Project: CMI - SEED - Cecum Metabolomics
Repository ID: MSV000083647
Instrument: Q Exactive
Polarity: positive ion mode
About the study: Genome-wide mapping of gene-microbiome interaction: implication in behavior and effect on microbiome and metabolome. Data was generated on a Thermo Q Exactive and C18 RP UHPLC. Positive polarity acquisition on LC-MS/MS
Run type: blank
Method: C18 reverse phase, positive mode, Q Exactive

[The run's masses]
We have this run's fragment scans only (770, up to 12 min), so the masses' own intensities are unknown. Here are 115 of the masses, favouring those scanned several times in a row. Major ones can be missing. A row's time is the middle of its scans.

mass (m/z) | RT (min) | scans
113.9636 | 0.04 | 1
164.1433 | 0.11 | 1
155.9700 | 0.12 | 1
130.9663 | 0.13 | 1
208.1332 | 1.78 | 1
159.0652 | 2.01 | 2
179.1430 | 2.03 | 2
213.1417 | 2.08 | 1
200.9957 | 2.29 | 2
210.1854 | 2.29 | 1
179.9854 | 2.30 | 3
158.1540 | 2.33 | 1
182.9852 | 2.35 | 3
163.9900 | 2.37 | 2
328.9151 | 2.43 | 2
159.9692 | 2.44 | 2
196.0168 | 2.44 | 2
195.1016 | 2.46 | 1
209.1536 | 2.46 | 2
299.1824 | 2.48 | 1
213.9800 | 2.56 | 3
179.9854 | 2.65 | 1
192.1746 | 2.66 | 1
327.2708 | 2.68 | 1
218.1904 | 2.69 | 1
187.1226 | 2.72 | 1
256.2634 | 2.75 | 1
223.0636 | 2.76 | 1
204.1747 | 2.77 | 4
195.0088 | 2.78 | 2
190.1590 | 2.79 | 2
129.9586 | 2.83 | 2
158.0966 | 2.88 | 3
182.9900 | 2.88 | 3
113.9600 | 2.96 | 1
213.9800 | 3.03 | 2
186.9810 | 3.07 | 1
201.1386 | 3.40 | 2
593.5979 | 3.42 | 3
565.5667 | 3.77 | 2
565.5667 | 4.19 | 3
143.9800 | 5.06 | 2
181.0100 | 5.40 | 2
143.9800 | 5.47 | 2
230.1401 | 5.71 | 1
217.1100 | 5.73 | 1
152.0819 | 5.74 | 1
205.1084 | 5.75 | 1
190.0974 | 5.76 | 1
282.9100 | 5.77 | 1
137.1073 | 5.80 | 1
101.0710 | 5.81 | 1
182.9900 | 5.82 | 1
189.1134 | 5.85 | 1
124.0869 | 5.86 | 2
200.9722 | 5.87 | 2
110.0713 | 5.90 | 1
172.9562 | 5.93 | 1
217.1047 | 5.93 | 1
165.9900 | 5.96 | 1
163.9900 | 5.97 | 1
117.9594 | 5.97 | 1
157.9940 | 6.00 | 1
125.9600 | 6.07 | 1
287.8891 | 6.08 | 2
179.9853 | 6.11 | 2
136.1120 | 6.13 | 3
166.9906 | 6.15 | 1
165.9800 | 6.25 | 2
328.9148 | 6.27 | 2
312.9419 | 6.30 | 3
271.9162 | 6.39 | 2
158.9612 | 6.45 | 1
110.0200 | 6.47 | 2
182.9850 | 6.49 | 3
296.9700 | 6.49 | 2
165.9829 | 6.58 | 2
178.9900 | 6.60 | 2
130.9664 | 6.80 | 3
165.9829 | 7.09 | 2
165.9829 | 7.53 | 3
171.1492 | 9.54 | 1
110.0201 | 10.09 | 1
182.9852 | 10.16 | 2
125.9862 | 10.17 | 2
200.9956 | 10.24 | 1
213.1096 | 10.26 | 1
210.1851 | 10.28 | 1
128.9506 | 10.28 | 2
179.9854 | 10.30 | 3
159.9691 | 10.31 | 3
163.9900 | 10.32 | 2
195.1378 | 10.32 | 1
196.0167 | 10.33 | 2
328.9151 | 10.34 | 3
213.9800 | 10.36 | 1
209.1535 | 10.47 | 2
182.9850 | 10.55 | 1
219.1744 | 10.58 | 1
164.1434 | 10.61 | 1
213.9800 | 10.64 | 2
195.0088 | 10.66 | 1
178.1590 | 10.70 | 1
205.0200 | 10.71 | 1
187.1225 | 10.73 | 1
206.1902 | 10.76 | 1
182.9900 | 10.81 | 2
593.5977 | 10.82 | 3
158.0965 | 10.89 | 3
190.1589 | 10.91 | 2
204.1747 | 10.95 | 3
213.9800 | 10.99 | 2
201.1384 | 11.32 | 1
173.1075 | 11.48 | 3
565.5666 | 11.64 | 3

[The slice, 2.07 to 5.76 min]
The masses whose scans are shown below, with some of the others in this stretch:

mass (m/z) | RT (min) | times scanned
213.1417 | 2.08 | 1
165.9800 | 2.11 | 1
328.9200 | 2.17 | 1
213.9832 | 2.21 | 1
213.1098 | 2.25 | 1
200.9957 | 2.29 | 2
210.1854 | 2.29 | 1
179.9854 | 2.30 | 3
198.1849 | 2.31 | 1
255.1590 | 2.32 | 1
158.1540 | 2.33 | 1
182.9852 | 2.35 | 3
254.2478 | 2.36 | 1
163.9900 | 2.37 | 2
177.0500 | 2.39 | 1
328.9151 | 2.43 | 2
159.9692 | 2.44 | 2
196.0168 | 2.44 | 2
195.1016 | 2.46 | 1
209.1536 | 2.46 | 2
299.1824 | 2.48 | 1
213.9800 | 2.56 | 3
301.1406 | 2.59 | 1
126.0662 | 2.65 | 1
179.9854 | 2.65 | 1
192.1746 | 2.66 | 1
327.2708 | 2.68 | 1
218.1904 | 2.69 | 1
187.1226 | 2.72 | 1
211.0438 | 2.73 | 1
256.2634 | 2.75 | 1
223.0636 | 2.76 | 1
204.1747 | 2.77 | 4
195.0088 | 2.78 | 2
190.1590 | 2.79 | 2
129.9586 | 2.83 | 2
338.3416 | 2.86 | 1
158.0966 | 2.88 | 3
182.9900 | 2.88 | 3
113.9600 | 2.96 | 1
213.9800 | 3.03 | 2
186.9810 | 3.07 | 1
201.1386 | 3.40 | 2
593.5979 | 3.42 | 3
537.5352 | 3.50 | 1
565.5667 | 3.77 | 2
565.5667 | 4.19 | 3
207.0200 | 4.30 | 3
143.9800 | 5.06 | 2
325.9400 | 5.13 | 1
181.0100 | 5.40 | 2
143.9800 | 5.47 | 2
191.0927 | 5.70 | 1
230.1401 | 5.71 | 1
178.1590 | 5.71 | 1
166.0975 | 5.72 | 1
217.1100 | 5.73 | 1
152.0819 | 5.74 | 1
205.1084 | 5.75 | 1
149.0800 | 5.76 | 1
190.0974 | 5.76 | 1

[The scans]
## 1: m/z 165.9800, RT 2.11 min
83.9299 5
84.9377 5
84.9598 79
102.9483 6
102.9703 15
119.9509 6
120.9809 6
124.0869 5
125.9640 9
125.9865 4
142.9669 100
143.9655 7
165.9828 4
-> Likely inorganic or metal-containing ion. (p = 0.80)

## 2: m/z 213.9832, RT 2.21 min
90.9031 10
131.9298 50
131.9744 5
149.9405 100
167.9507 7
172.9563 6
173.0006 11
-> Likely inorganic or metal-containing ion. (p = 0.80)

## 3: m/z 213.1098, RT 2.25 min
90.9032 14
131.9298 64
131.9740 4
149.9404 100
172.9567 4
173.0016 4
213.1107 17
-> Likely inorganic or metal-containing ion. (p = 0.80)

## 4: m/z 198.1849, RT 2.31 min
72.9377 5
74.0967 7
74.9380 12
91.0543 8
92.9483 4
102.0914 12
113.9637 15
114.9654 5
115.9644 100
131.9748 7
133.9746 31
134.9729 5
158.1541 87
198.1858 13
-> Ion formula probably C12H24NO+. This scan alone may not settle the call. Much of the strong signal is not assigned to this ion.

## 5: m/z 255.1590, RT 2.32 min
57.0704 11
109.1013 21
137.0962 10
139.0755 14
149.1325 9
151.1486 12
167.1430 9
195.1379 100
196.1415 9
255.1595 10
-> Peaks explained: 195.1379 C12H19O2+, 139.0755 C8H11O2+, 109.1013 C8H13+. Likely formula C14H22O4 ([M+H]+, ion C14H23O4+). (p = 0.90)

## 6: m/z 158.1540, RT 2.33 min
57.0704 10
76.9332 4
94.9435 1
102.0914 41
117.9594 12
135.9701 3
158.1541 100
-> Assigned product ions: 102.0914 C5H12NO+, 57.0704 C4H9+. Likely formula C9H19NO ([M+H]+, ion C9H20NO+). (p = 0.91)

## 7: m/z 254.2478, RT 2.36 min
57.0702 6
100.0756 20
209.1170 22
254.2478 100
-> The ion is C16H32NO+. (p = 0.90)

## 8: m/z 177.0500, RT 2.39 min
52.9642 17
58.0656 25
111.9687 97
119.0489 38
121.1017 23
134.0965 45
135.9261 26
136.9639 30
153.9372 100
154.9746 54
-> No annotation.

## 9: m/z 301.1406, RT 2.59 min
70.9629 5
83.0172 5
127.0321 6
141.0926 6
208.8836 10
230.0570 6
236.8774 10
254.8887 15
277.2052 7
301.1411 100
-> The ion is C16H22NaO4+. This scan alone may not settle the call.

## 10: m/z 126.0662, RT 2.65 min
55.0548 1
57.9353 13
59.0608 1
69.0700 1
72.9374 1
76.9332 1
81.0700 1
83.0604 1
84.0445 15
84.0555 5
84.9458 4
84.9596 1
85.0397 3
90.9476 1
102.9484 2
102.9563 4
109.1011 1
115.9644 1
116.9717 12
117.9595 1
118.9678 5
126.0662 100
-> Fragment formulas: 85.0397 C3H5N2O+, 84.0555 C3H6N3+, 84.0445 C4H6NO+. Likely formula C5H7N3O ([M+H]+, ion C5H8N3O+).

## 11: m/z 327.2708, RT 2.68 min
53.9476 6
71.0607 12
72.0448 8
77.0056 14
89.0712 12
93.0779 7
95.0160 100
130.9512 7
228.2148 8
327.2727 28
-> Unknown.

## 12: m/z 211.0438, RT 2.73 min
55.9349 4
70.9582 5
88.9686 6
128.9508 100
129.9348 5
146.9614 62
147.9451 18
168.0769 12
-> Likely inorganic or metal-containing ion. (p = 0.80)

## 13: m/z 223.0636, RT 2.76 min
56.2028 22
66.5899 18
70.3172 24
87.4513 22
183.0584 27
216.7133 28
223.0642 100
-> Likely inorganic or metal-containing ion. This scan alone may not settle the call. (p = 0.77)

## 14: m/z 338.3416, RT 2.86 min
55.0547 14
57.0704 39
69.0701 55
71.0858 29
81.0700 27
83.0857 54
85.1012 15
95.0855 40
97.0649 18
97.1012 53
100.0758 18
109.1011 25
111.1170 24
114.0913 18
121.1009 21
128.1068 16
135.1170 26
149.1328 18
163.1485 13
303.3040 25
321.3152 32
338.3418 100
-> Fragment formulas: 83.0857 C6H11+, 69.0701 C5H9+. Likely formula C22H43NO ([M+H]+, ion C22H44NO+). (p = 0.94) Likely class: Fatty Acyls.

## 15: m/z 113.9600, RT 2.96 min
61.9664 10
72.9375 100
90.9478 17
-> Likely inorganic or metal-containing ion. This scan alone may not settle the call. (p = 0.78)

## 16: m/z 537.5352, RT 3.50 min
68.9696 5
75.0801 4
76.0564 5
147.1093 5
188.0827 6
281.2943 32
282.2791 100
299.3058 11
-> Fragment formulas: 299.3058 C18H39N2O+, 282.2791 C18H36NO+, 281.2943 C18H37N2+, 75.0801 C4H11O+. Tentatively N-[2-(hexadecanoylamino)ethyl]hexadecanamide, CCCCCCCCCCCCCCCC(=O)NCCNC(=O)CCCCCCCCCCCCCCC or a related isomer (C34H68N2O2, [M+H]+). (p = 0.51). Likely class: Fatty Acyls.
Candidates for C34H68N2O2 [M+H]+, with the chance of each: 42% N-[2-(hexadecanoylamino)ethyl]hexadecanamide, CCCCCCCCCCCCCCCC(=O)NCCNC(=O)CCCCCCCCCCCCCCC; 4% 2-hexyl-N-[2-(2-hexyldecanoylamino)ethyl]decanamide, CCCCCCCCC(CCCCCC)C(=O)NCCNC(=O)C(CCCCCC)CCCCCCCC; 54% none of these

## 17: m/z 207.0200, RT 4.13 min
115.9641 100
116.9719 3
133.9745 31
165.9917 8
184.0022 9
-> Likely inorganic or metal-containing ion. This scan alone may not settle the call. (p = 0.78)

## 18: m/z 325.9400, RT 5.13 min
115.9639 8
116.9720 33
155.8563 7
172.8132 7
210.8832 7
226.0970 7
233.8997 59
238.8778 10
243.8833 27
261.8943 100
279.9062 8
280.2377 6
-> Likely inorganic or metal-containing ion. (p = 0.80)

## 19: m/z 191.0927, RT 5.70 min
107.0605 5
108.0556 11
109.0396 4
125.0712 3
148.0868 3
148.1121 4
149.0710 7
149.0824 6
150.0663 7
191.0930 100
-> Assigned product ions: 150.0663 C7H8N3O+, 149.0824 C7H9N4+, 149.0710 C8H9N2O+, 108.0556 C5H6N3+. The ion is C9H11N4O+. (p = 1.00)

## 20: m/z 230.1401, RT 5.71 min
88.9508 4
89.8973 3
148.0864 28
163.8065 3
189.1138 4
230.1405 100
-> Ion formula probably C12H16N5+. (p = 0.64)

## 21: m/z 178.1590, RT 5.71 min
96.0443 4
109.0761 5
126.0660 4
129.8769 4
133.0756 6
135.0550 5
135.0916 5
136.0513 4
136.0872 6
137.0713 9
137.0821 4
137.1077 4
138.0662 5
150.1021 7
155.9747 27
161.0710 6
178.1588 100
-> The ion is C12H20N+. This scan alone may not settle the call.

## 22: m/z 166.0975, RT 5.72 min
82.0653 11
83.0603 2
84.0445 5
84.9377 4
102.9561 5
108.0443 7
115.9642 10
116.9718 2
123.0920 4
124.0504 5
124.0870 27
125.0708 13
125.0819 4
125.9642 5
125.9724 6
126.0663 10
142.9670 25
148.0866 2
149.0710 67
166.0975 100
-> Assigned product ions: 149.0710 C8H9N2O+, 126.0663 C5H8N3O+, 125.0708 C6H9N2O+, 124.0870 C6H10N3+, 108.0443 C6H6NO+, 82.0653 C5H8N+. The ion is C8H12N3O+. (p = 0.93)

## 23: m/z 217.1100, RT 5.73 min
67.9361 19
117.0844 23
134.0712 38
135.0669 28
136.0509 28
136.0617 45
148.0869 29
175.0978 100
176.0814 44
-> Unassigned.

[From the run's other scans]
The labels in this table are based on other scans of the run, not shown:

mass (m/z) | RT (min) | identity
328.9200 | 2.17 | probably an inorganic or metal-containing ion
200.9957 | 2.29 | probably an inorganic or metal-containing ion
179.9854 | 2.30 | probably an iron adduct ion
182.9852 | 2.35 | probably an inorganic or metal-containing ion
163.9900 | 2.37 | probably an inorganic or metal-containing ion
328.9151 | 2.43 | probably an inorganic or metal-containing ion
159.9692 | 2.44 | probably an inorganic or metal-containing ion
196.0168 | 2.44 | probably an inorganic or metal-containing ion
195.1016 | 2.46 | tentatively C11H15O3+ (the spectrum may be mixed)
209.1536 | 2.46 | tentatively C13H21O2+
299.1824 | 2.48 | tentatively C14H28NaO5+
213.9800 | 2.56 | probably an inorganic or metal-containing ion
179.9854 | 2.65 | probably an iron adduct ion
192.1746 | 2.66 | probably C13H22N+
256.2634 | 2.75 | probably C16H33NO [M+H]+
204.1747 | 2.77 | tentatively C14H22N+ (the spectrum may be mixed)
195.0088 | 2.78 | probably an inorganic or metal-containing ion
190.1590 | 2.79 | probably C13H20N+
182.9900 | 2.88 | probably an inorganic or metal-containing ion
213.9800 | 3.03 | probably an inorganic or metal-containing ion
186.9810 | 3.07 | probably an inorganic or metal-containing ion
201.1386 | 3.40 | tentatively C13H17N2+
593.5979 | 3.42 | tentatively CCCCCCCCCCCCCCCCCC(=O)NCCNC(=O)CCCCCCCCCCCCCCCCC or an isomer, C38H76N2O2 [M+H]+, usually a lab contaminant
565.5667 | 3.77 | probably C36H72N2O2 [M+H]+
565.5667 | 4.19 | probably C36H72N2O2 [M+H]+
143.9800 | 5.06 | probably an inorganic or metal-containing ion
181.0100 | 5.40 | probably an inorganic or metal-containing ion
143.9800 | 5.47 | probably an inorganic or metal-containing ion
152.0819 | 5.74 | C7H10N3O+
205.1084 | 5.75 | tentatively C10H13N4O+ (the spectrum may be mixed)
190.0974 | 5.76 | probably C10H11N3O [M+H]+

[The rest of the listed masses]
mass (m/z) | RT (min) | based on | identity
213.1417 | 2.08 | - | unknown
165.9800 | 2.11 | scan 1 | probably an inorganic or metal-containing ion
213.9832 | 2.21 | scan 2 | probably an inorganic or metal-containing ion
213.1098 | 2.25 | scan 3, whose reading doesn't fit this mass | unknown
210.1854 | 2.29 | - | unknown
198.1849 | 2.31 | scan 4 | tentatively C12H24NO+ (the spectrum may be mixed)
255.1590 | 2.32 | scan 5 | probably C14H22O4 [M+H]+
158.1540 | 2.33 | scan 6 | probably C9H19NO [M+H]+
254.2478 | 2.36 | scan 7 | C16H32NO+
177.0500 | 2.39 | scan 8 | unknown
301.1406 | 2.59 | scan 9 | probably C16H22NaO4+
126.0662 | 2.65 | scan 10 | probably C5H7N3O [M+H]+
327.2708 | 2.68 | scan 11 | unknown
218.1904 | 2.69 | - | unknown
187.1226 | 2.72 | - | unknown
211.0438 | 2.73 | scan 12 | probably an inorganic or metal-containing ion
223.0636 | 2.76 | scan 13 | probably an inorganic or metal-containing ion
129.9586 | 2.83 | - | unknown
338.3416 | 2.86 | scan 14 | probably C22H43NO [M+H]+
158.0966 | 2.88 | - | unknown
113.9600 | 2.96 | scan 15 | probably an inorganic or metal-containing ion
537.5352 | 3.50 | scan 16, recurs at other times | tentatively N-[2-(hexadecanoylamino)ethyl]hexadecanamide or an isomer, C34H68N2O2 [M+H]+, usually a lab contaminant (perhaps background, or a peak's tail)
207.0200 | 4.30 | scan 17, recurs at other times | probably an inorganic or metal-containing ion (perhaps background, or a peak's tail)
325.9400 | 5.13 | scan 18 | probably an inorganic or metal-containing ion
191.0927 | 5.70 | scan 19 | C9H11N4O+
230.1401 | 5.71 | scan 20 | tentatively C12H16N5+
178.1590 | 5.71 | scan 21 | probably C12H20N+
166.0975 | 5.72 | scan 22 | C8H12N3O+
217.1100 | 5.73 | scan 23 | unknown
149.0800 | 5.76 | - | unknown